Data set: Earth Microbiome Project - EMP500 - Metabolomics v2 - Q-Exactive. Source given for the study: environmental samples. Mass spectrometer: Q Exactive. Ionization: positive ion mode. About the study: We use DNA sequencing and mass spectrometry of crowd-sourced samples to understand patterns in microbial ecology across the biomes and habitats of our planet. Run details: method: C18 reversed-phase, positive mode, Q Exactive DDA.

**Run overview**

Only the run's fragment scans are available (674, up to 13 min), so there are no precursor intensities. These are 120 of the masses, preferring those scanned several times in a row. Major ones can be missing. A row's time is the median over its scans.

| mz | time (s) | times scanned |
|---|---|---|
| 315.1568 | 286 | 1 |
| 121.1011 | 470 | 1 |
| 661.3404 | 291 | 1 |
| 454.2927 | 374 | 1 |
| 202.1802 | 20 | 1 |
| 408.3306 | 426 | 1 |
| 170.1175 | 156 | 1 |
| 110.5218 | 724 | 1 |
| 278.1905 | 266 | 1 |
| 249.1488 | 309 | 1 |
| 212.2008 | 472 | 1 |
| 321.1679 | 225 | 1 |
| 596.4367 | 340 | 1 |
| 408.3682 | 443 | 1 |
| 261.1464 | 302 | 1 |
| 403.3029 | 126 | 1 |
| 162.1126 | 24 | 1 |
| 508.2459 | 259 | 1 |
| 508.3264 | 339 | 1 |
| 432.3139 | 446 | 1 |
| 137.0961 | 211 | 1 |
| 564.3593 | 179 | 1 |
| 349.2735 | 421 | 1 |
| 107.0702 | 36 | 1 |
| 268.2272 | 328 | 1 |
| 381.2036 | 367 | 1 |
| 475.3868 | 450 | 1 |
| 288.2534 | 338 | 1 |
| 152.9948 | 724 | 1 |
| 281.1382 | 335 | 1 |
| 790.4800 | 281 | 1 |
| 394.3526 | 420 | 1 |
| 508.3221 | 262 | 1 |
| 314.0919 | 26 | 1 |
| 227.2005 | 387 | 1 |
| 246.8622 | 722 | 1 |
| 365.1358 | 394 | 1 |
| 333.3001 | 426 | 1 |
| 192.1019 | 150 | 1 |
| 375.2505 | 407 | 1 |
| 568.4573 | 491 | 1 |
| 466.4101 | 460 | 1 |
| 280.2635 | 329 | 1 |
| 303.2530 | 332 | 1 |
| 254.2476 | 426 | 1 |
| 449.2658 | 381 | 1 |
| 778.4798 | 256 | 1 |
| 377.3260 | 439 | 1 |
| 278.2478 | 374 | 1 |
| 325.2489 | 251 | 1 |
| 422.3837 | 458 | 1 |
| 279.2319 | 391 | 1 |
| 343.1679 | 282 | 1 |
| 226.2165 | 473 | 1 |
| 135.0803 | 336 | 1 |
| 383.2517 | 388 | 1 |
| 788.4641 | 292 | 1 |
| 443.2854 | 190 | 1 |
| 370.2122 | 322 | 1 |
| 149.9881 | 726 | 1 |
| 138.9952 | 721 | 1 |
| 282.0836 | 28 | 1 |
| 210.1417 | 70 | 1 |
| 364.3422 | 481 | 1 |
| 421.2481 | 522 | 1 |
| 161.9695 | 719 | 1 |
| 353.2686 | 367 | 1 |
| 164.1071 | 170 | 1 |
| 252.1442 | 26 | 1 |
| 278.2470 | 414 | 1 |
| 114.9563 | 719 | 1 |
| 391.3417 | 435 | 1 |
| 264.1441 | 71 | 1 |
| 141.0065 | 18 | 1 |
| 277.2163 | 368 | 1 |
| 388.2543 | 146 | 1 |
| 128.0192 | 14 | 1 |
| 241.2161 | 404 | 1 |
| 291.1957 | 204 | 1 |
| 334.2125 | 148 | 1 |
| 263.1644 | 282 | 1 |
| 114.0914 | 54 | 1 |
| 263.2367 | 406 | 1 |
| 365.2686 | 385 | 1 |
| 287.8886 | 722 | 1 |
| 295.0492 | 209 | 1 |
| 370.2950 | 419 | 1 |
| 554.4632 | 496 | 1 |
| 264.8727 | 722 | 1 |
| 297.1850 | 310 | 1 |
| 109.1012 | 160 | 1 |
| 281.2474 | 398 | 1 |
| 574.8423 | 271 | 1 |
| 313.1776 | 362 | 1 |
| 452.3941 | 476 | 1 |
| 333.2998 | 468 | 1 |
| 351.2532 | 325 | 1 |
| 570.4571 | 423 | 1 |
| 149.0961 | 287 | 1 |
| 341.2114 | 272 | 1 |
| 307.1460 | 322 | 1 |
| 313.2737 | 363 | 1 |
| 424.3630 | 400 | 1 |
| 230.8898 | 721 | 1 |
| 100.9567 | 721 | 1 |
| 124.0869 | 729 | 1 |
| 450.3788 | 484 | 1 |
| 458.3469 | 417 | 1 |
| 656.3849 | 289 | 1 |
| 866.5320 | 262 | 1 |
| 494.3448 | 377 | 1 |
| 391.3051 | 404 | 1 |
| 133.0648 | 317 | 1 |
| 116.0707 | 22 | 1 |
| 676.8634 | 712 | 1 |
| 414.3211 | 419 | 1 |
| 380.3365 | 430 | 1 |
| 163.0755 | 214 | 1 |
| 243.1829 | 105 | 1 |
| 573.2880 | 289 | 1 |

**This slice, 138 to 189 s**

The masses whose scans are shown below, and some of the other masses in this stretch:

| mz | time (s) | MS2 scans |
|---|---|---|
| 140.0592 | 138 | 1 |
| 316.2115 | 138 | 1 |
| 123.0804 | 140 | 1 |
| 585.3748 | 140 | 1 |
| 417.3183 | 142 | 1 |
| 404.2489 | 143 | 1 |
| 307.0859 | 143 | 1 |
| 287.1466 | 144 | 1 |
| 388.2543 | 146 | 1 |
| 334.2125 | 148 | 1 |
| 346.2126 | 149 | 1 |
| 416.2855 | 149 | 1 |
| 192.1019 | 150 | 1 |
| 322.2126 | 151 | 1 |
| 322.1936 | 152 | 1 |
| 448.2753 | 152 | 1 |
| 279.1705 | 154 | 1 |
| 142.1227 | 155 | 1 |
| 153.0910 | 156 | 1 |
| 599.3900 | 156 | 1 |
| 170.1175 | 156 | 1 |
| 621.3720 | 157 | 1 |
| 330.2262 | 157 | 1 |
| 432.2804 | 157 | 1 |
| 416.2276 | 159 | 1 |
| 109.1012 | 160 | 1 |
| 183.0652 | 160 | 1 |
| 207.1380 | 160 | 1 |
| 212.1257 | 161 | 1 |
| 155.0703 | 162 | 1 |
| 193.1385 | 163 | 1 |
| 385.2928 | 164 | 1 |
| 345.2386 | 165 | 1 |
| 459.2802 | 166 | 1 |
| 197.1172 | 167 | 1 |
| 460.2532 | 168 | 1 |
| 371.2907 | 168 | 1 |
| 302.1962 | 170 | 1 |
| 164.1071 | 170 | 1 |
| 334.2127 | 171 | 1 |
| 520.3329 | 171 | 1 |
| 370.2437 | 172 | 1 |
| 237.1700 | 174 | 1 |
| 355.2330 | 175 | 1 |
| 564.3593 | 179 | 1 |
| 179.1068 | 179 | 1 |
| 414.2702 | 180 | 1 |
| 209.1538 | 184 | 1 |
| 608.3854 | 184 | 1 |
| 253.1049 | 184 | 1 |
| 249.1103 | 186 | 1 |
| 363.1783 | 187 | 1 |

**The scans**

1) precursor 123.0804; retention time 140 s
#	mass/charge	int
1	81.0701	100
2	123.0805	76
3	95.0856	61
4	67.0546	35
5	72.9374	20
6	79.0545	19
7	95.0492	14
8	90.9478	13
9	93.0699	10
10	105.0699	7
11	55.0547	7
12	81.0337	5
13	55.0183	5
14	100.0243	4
Composition C8H11O+; not identified further. Estimated probability 1.00.
Assigned peaks: 55.0183 C3H3O+ (loss of C5H8); 55.0547 C4H7+ (loss of C4H4O); 67.0546 C5H7+ (loss of C3H4O); 79.0545 C6H7+ (loss of C2H4O); 81.0337 C5H5O+ (loss of C3H6); 81.0701 C6H9+ (loss of C2H2O); 93.0699 C7H9+ (loss of CH2O); 95.0492 C6H7O+ (loss of C2H4); 95.0856 C7H11+ (loss of CO); 105.0699 C8H9+ (loss of H2O); 123.0805 C8H11O+ (precursor)

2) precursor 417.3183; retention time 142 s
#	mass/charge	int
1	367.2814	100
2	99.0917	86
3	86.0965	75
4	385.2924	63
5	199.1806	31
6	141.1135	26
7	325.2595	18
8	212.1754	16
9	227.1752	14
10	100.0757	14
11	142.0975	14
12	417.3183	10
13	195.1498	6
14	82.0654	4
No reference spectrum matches. No formula scored well. Mass differences fit CH4O to 385.2924. Fragments with one fitting formula: 142.0975 C6H12N3O+, 141.1135 C6H13N4+, 100.0757 C5H10NO+, 99.0917 C5H11N2+, 86.0965 C5H12N+. Often a marker: 86.0965 (leucine or isoleucine immonium); isomers are possible.

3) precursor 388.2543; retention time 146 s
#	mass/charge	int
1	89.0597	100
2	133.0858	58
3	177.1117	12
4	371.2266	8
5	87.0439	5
C16H34O9, seen as [M+NH4]+; assigned to Octaethylene glycol, OCCOCCOCCOCCOCCOCCOCCOCCO. Estimated probability 0.91. Likely class: Organooxygen compounds.
Assigned peaks: 87.0439 C4H7O2+; 89.0597 C4H9O2+ (piece *CCOCCO); 133.0858 C6H13O3+ (piece *CCOCCOCCO); 177.1117 C8H17O4+ (piece *CCOCCOCCOCCO); 371.2266 C16H35O9+ (loss of NH3)
Structure candidates for C16H34O9 [M+NH4]+, most likely first: Octaethylene glycol, OCCOCCOCCOCCOCCOCCOCCOCCO, p=91%; none of these, p=9%

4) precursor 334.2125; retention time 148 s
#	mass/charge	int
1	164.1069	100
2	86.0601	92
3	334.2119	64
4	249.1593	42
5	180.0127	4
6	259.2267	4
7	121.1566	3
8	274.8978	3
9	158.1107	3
Ion C18H28N3O3+, likely [M+H]+ of C18H27N3O3; structure open. Estimated probability 0.82.
Assigned peaks: 86.0601 C4H8NO+; 164.1069 C10H14NO+; 249.1593 C14H21N2O2+ (loss of C4H7NO); 334.2119 C18H28N3O3+ (precursor)

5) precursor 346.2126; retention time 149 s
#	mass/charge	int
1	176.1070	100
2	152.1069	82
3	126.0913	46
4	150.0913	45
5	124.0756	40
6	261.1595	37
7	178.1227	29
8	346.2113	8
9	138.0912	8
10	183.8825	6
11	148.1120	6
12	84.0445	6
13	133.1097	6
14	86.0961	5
Ion formula probably C19H28N3O3+. Estimated probability 0.60.
Assigned peaks: 84.0445 C4H6NO+; 86.0961 C5H12N+; 124.0756 C7H10NO+; 126.0913 C7H12NO+; 138.0912 C8H12NO+; 148.1120 C10H14N+; 150.0913 C9H12NO+; 152.1069 C9H14NO+; 176.1070 C11H14NO+; 178.1227 C11H16NO+; 261.1595 C15H21N2O2+ (loss of C4H7NO); 346.2113 C19H28N3O3+ (precursor)

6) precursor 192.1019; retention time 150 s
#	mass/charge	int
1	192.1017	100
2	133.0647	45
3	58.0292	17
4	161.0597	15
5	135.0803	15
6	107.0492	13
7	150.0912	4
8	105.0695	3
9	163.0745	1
Composition C11H14NO2+; not identified further. Estimated probability 1.00.
Assigned peaks: 58.0292 C2H4NO+; 105.0695 C8H9+ (loss of C3H5NO2); 107.0492 C7H7O+ (loss of C4H7NO); 133.0647 C9H9O+ (loss of C2H5NO); 135.0803 C9H11O+ (loss of C2H3NO); 150.0912 C9H12NO+ (loss of C2H2O); 161.0597 C10H9O2+ (loss of CH5N); 192.1017 C11H14NO2+ (precursor)

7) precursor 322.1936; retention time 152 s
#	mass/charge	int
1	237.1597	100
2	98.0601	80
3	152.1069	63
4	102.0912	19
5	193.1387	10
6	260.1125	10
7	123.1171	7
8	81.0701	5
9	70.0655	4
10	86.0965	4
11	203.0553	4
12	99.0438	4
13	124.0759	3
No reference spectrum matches. No formula scored well. Fragments with one fitting formula: 152.1069 C9H14NO+, 123.1171 C9H15+, 102.0912 C5H12NO+, 98.0601 C5H8NO+, 81.0701 C6H9+.

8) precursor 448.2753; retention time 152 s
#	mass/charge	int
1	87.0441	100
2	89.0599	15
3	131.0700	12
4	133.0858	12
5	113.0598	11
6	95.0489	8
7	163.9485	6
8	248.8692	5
Ion formula probably C18H42NO11+. Estimated probability 0.66.
Assigned peaks: 87.0441 C4H7O2+; 89.0599 C4H9O2+; 95.0489 C6H7O+; 113.0598 C6H9O2+; 131.0700 C6H11O3+; 133.0858 C6H13O3+

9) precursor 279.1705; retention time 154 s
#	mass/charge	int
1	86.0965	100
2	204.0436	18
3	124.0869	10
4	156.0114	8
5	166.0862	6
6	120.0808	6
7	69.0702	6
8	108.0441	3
Ion C15H23N2O3+, likely [M+H]+ of C15H22N2O3; structure open. Estimated probability 0.99. Likely class: Carboxylic acids and derivatives.
Assigned peaks: 69.0702 C5H9+; 86.0965 C5H12N+; 120.0808 C8H10N+; 166.0862 C9H12NO2+
Structure candidates for C15H22N2O3 [M+H]+, most likely first: H-Ile-Phe, CCC(C)C(N)C(=O)NC(Cc1ccccc1)C(=O)O, p=16%; H-Leu-Phe-OH, CC(C)CC(N)C(=O)NC(Cc1ccccc1)C(=O)O, p=12%; none of these, p=72%

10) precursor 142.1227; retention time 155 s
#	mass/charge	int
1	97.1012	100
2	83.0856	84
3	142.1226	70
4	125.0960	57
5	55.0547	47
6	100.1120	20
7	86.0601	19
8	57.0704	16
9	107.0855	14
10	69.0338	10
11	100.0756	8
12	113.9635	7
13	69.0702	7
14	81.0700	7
Composition C8H16NO+; not identified further. Estimated probability 1.00.
Assigned peaks: 55.0547 C4H7+ (loss of C4H9NO); 57.0704 C4H9+ (loss of C4H7NO); 69.0338 C4H5O+ (loss of C4H11N); 69.0702 C5H9+ (loss of C3H7NO); 81.0700 C6H9+ (loss of C2H7NO); 83.0856 C6H11+ (loss of C2H5NO); 86.0601 C4H8NO+ (loss of C4H8); 97.1012 C7H13+ (loss of CH3NO); 100.0756 C5H10NO+ (loss of C3H6); 100.1120 C6H14N+ (loss of C2H2O); 107.0855 C8H11+ (loss of H2O + NH3); 125.0960 C8H13O+ (loss of NH3); 142.1226 C8H16NO+ (precursor)

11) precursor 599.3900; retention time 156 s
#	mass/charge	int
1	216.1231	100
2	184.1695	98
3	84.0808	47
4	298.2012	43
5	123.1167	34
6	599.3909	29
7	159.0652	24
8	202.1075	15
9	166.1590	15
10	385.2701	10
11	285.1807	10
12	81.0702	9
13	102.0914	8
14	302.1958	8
Ion formula probably C31H55N2O9+. Estimated probability 0.67.
Assigned peaks: 81.0702 C6H9+; 84.0808 C5H10N+; 102.0914 C5H12NO+; 123.1167 C9H15+; 159.0652 C7H11O4+; 166.1590 C11H20N+; 184.1695 C11H22NO+; 202.1075 C9H16NO4+; 216.1231 C10H18NO4+; 285.1807 C14H25N2O4+; 298.2012 C16H28NO4+; 302.1958 C15H28NO5+; 385.2701 C20H37N2O5+; 599.3909 C31H55N2O9+ (precursor)

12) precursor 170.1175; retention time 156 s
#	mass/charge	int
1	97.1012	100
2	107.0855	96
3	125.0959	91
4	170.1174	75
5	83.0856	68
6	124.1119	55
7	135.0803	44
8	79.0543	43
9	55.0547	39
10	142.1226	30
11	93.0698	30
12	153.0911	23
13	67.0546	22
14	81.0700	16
Level 3: related to the [M+H-H2O]+ ion of Azelaic acid, O=C(O)CCCCCCCC(=O)O, with +HN -O (-0.9840 Da). (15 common, 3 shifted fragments) That gives C9H16NO2+. The link is tentative.
Assigned peaks: 55.0547 C4H7+; 67.0546 C5H7+; 79.0543 C6H7+ (loss of C3H9NO2); 81.0700 C6H9+ (loss of C3H7NO2); 83.0856 C6H11+ (loss of C3H5NO2); 93.0698 C7H9+ (loss of C2H7NO2); 97.1012 C7H13+ (loss of C2H3NO2); 107.0855 C8H11+ (loss of CH5NO2); 124.1119 C8H14N+ (loss of CH2O2); 125.0959 C8H13O+ (loss of CH3NO); 135.0803 C9H11O+ (loss of H2O + NH3); 170.1174 C9H16NO2+ (precursor)

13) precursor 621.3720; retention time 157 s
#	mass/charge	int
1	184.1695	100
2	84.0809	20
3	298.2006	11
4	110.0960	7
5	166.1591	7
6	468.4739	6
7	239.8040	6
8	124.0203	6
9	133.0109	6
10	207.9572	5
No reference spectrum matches. Formula candidates: C31H54N2NaO9+, score 0.10. Fragments with one fitting formula: 166.1591 C11H20N+, 110.0960 C7H12N+, 84.0809 C5H10N+. Often a marker: 84.0809 (lysine or pipecolate immonium); isomers are possible.

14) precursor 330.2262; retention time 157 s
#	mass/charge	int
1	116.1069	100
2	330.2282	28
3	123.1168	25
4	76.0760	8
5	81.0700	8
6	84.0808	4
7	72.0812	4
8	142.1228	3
Ion C17H32NO5+, likely [M+H]+ of C17H31NO5; structure open. Estimated probability 0.96. Likely class: Fatty Acyls.
Assigned peaks: 76.0760 C3H10NO+; 81.0700 C6H9+; 84.0808 C5H10N+; 116.1069 C6H14NO+; 123.1168 C9H15+; 330.2282 C17H32NO5+ (precursor)
Structure candidates for C17H31NO5 [M+H]+, most likely first: COCCN1C(C)(C)CC(OC(=O)CCCC(=O)O)CC1(C)C (in silico), p=9%; COCCN1C(C)(C)CC(OC(=O)CCC(=O)OC)CC1(C)C (in silico), p=6%; none of these, p=85%

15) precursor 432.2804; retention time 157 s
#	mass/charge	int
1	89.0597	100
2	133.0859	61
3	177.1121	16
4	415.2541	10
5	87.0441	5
Likely Nonaethylene glycol, OCCOCCOCCOCCOCCOCCOCCOCCOCCO (C18H38O10, [M+NH4]+). Estimated probability 0.88.
Assigned peaks: 87.0441 C4H7O2+; 89.0597 C4H9O2+ (piece *CCOCCO); 133.0859 C6H13O3+ (piece *CCOCCOCCO); 177.1121 C8H17O4+ (piece *CCOCCOCCOCCO); 415.2541 C18H39O10+ (loss of NH3)
Structure candidates for C18H38O10 [M+NH4]+, most likely first: Nonaethylene glycol, OCCOCCOCCOCCOCCOCCOCCOCCOCCO, p=88%; none of these, p=12%

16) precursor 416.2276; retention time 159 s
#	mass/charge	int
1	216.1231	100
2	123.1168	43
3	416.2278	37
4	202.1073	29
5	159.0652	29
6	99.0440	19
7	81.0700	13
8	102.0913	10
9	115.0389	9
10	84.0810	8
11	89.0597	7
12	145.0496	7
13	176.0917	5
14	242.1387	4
Ion C20H34NO8+, likely [M+H]+ of C20H33NO8; structure open. Estimated probability 0.96.
Assigned peaks: 81.0700 C6H9+; 84.0810 C5H10N+; 89.0597 C4H9O2+; 99.0440 C5H7O2+; 102.0913 C5H12NO+; 115.0389 C5H7O3+; 123.1168 C9H15+; 145.0496 C6H9O4+; 159.0652 C7H11O4+; 176.0917 C7H14NO4+; 202.1073 C9H16NO4+; 216.1231 C10H18NO4+; 242.1387 C12H20NO4+; 416.2278 C20H34NO8+ (precursor)

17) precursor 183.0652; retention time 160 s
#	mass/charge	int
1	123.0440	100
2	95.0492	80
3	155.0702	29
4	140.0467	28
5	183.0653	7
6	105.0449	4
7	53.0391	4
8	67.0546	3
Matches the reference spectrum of Syringaldehyde. Formula C9H10O4, ion [M+H]+, structure COc1cc(C=O)cc(OC)c1O.
Assigned peaks: 53.0391 C4H5+; 67.0546 C5H7+; 95.0492 C6H7O+ (loss of C3H4O3); 123.0440 C7H7O2+ (loss of C2H4O2); 140.0467 C7H8O3+•; 155.0702 C8H11O3+ (loss of CO); 183.0653 C9H11O4+ (precursor)

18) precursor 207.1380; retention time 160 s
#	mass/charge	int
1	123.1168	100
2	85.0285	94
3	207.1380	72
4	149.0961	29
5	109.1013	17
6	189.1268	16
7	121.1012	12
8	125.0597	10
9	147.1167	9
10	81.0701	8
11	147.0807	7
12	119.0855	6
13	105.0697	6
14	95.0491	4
Composition C13H19O2+; not identified further. Estimated probability 1.00.
Assigned peaks: 81.0701 C6H9+; 85.0285 C4H5O2+; 95.0491 C6H7O+; 105.0697 C8H9+; 109.1013 C8H13+ (loss of C5H6O2); 119.0855 C9H11+ (loss of C4H8O2); 121.1012 C9H13+ (loss of C4H6O2); 123.1168 C9H15+ (loss of C4H4O2); 125.0597 C7H9O2+ (loss of C6H10); 147.0807 C10H11O+ (loss of C3H8O); 147.1167 C11H15+ (loss of C2H4O2); 149.0961 C10H13O+ (loss of C3H6O); 189.1268 C13H17O+ (loss of H2O); 207.1380 C13H19O2+ (precursor)

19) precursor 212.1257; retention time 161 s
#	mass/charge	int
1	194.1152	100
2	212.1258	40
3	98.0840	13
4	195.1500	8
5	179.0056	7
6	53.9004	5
Ion formula probably C9H19NNaO3+. Estimated probability 0.59.
Assigned peaks: 194.1152 C9H17NNaO2+ (loss of H2O); 212.1258 C9H19NNaO3+ (precursor)

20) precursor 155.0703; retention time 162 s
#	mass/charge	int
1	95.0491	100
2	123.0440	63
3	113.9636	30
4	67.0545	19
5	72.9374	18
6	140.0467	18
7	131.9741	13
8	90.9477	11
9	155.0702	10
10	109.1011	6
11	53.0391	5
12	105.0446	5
Composition C8H11O3+; not identified further. Estimated probability 1.00. Likely class: Phenols. Possibly formed in the source.
Assigned peaks: 53.0391 C4H5+; 67.0545 C5H7+ (loss of C3H4O3); 95.0491 C6H7O+ (loss of C2H4O2); 123.0440 C7H7O2+ (loss of CH4O); 140.0467 C7H8O3+•; 155.0702 C8H11O3+ (precursor)

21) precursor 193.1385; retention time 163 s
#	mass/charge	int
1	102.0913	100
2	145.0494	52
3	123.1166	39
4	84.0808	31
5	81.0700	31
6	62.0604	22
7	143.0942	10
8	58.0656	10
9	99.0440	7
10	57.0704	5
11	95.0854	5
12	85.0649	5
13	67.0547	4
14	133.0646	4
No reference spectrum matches. No formula scored well. Fragments with one fitting formula: 102.0913 C5H12NO+, 62.0604 C2H8NO+, 58.0656 C3H8N+, 57.0704 C4H9+.

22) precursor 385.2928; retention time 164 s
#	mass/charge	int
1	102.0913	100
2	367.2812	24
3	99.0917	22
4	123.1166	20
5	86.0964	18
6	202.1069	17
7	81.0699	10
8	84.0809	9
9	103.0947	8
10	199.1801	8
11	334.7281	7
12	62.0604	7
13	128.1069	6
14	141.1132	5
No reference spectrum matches. Formula candidates: C18H37N6O3+, score 0.53. Top candidate: [M+H]+ of C18H36N6O3. If C18H37N6O3+: peaks explained: 367.2812 C18H35N6O2+, 199.1801 C11H23N2O+, 141.1132 C6H13N4+, 128.1069 C7H14NO+, 123.1166 C9H15+, 102.0913 C5H12NO+, 99.0917 C5H11N2+, 86.0964 C5H12N+, 84.0809 C5H10N+, 81.0699 C6H9+, 62.0604 C2H8NO+. Mass differences fit H2O to 367.2812.

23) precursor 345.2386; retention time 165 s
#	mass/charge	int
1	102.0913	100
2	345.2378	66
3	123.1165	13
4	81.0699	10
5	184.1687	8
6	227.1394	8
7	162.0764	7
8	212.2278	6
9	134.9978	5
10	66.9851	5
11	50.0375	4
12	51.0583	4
Ion C17H33N2O5+, likely [M+H]+ of C17H32N2O5; structure open. Estimated probability 0.76.
Assigned peaks: 81.0699 C6H9+; 102.0913 C5H12NO+; 123.1165 C9H15+; 162.0764 C6H12NO4+; 184.1687 C11H22NO+; 227.1394 C11H19N2O3+; 345.2378 C17H33N2O5+ (precursor)
Structure candidates for C17H32N2O5 [M+H]+, most likely first: CC1(C)CC(OC(=O)CCC(=O)OCCN)CC(C)(C)N1CCO (in silico), p=15%; none of these, p=85%

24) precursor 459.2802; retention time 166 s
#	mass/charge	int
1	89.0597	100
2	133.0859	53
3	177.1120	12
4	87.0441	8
Likely decaethylene glycol, OCCOCCOCCOCCOCCOCCOCCOCCOCCOCCO (C20H42O11, [M+H]+). Estimated probability 0.71.
Assigned peaks: 87.0441 C4H7O2+; 89.0597 C4H9O2+ (piece *CCOCCO); 133.0859 C6H13O3+ (piece *CCOCCOCCO); 177.1120 C8H17O4+ (piece *CCOCCOCCOCCO)
Structure candidates for C20H42O11 [M+H]+, most likely first: decaethylene glycol, OCCOCCOCCOCCOCCOCCOCCOCCOCCOCCO, p=71%; none of these, p=29%

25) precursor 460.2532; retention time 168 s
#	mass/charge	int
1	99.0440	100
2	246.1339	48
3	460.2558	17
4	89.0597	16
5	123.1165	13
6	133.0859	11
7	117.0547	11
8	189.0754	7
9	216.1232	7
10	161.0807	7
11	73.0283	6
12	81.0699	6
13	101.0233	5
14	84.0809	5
Ion formula probably C22H38NO9+. This scan alone may not settle the call. Estimated probability 0.81.
Assigned peaks: 73.0283 C3H5O2+; 81.0699 C6H9+; 84.0809 C5H10N+; 89.0597 C4H9O2+; 99.0440 C5H7O2+; 101.0233 C4H5O3+; 117.0547 C5H9O3+; 123.1165 C9H15+; 133.0859 C6H13O3+; 161.0807 C7H13O4+; 189.0754 C8H13O5+; 216.1232 C10H18NO4+; 246.1339 C11H20NO5+; 460.2558 C22H38NO9+ (precursor)

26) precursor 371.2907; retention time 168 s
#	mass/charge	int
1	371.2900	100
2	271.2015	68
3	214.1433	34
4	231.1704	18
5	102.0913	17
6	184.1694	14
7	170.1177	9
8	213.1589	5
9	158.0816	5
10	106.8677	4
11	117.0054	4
Ion C20H39N2O4+, likely [M+H]+ of C20H38N2O4; structure open. Estimated probability 0.87.
Assigned peaks: 102.0913 C5H12NO+; 158.0816 C7H12NO3+; 170.1177 C9H16NO2+; 184.1694 C11H22NO+; 213.1589 C11H21N2O2+; 214.1433 C11H20NO3+; 231.1704 C11H23N2O3+; 271.2015 C14H27N2O3+; 371.2900 C20H39N2O4+ (precursor)

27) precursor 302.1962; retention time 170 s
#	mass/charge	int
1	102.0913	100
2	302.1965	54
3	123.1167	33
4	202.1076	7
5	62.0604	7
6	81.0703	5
[M+H]+ of C15H27NO5; best candidate, uncertain: CC1(C)CC(OC(=O)CCC(=O)O)CC(C)(C)N1CCO. Estimated probability 0.64.
Assigned peaks: 62.0604 C2H8NO+; 81.0703 C6H9+; 102.0913 C5H12NO+; 123.1167 C9H15+; 202.1076 C9H16NO4+; 302.1965 C15H28NO5+ (precursor)
Structure candidates for C15H27NO5 [M+H]+, most likely first: CC1(C)CC(OC(=O)CCC(=O)O)CC(C)(C)N1CCO, p=64%; CC1(C)CC(O)CC(C)(C)N1CCOC(=O)CCC(=O)O, p=5%; CCON1C(C)(C)CC(OC(=O)CCC(=O)O)CC1(C)C, p=4%; CC(O)N1C(C)(C)CC(OC(=O)CCC(=O)O)CC1(C)C, p=3%; none of these, p=24%

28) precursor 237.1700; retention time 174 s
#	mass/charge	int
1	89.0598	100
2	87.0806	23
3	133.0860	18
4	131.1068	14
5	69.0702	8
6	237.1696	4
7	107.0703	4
[M+H]+ of C11H24O5; best candidate, uncertain: 2-[2-[2-(2-propoxyethoxy)ethoxy]ethoxy]ethanol, CCCOCCOCCOCCOCCO. Estimated probability 0.66.
Assigned peaks: 69.0702 C5H9+; 87.0806 C5H11O+; 89.0598 C4H9O2+; 131.1068 C7H15O2+; 133.0860 C6H13O3+; 237.1696 C11H25O5+ (precursor)
Structure candidates for C11H24O5 [M+H]+, most likely first: 2-[2-[2-(2-propoxyethoxy)ethoxy]ethoxy]ethanol, CCCOCCOCCOCCOCCO, p=66%; none of these, p=34%

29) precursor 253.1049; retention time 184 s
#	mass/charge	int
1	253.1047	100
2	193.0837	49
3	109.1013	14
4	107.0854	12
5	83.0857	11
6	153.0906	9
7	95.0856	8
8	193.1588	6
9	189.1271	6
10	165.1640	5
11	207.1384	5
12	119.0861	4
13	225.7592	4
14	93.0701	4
Ion formula probably C11H18NaO5+. Estimated probability 0.65.
Assigned peaks: 83.0857 C6H11+; 93.0701 C7H9+; 95.0856 C7H11+; 107.0854 C8H11+; 109.1013 C8H13+; 119.0861 C9H11+; 153.0906 C9H13O2+; 193.0837 C9H14NaO3+ (loss of C2H4O2); 253.1047 C11H18NaO5+ (precursor)

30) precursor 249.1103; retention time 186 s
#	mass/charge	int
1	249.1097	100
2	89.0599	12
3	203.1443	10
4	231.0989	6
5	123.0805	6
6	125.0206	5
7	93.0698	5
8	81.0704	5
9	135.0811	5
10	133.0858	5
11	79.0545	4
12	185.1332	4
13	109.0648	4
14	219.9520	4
Ion formula probably C12H18NaO4+. This scan alone may not settle the call. Estimated probability 0.88.
Assigned peaks: 79.0545 C6H7+; 81.0704 C6H9+; 89.0599 C4H9O2+; 93.0698 C7H9+; 109.0648 C7H9O+; 123.0805 C8H11O+; 125.0206 C4H6NaO3+; 133.0858 C6H13O3+; 135.0811 C9H11O+; 231.0989 C12H16NaO3+ (loss of H2O); 249.1097 C12H18NaO4+ (precursor)
Structure candidates for C12H18O4 [M+Na]+, most likely first: Chloriolide, CC1CCCC(O)C=CC(O)C=CC(=O)O1, p=17%; CC1=CCC(O)(C2(C)CCC(=O)O2)CC1O, p=4%; Dendrodolide N, CC1CCCC(=O)CC=CC(O)CC(=O)O1, p=4%; none of these, p=75%

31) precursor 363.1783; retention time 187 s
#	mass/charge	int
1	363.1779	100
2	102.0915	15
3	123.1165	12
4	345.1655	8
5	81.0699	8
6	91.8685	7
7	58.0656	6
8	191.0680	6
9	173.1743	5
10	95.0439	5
Ion formula probably C18H28NaO6+. Another ion of the same compound would help confirm this.

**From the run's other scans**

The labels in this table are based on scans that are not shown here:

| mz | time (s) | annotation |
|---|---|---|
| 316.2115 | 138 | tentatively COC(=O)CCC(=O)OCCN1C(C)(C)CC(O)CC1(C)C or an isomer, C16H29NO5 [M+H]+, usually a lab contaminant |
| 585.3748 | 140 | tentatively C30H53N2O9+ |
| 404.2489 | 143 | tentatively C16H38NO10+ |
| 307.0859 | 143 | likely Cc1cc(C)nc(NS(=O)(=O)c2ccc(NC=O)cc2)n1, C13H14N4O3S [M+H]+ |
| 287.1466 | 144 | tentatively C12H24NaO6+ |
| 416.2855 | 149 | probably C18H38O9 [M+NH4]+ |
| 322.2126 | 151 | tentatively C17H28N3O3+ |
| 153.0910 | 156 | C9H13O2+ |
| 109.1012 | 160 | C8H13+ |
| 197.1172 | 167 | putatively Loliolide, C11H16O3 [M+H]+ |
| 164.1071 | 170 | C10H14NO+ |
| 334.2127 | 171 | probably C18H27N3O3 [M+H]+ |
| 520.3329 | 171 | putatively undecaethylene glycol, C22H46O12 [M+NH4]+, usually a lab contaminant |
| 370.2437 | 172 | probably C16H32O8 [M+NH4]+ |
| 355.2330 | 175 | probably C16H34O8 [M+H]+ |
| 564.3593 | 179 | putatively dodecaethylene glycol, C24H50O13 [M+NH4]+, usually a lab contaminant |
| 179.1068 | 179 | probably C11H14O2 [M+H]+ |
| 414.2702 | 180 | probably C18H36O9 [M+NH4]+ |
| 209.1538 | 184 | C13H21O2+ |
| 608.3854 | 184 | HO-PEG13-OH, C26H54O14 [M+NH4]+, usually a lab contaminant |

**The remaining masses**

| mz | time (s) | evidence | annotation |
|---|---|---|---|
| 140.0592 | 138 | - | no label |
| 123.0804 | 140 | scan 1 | C8H11O+ |
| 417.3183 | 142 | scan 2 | no label |
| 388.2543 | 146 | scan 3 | Octaethylene glycol, C16H34O9 [M+NH4]+, usually a lab contaminant |
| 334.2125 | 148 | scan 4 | probably C18H27N3O3 [M+H]+ |
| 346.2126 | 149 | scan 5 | tentatively C19H28N3O3+ |
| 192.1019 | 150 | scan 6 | C11H14NO2+ |
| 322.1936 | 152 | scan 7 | no label |
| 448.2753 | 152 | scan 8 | tentatively C18H42NO11+ |
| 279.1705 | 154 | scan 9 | probably C15H22N2O3 [M+H]+ |
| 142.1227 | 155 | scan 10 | C8H16NO+ |
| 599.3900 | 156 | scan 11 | tentatively C31H55N2O9+ |
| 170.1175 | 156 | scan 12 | C9H16NO2+ |
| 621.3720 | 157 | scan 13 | no label |
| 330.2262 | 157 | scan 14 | probably C17H31NO5 [M+H]+ |
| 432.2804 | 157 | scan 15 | likely Nonaethylene glycol, C18H38O10 [M+NH4]+, usually a lab contaminant |
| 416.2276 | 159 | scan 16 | probably C20H33NO8 [M+H]+ |
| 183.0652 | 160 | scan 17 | putatively Syringaldehyde, C9H10O4 [M+H]+ |
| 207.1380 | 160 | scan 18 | C13H19O2+ |
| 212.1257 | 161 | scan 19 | tentatively C9H19NNaO3+ |
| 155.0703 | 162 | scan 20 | C8H11O3+ |
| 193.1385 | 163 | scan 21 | no label |
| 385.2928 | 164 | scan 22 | no label |
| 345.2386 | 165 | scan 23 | probably C17H32N2O5 [M+H]+ |
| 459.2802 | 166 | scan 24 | likely decaethylene glycol, C20H42O11 [M+H]+, usually a lab contaminant |
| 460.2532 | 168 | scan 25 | tentatively C22H38NO9+ |
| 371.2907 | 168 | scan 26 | probably C20H38N2O4 [M+H]+ |
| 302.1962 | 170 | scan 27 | tentatively CC1(C)CC(OC(=O)CCC(=O)O)CC(C)(C)N1CCO, C15H27NO5 [M+H]+, usually a lab contaminant |
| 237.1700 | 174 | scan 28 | tentatively 2-[2-[2-(2-propoxyethoxy)ethoxy]ethoxy]ethanol, C11H24O5 [M+H]+, usually a lab contaminant |
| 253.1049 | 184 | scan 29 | tentatively C11H18NaO5+ |
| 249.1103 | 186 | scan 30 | tentatively C12H18NaO4+ |
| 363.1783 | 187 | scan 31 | tentatively C18H28NaO6+ |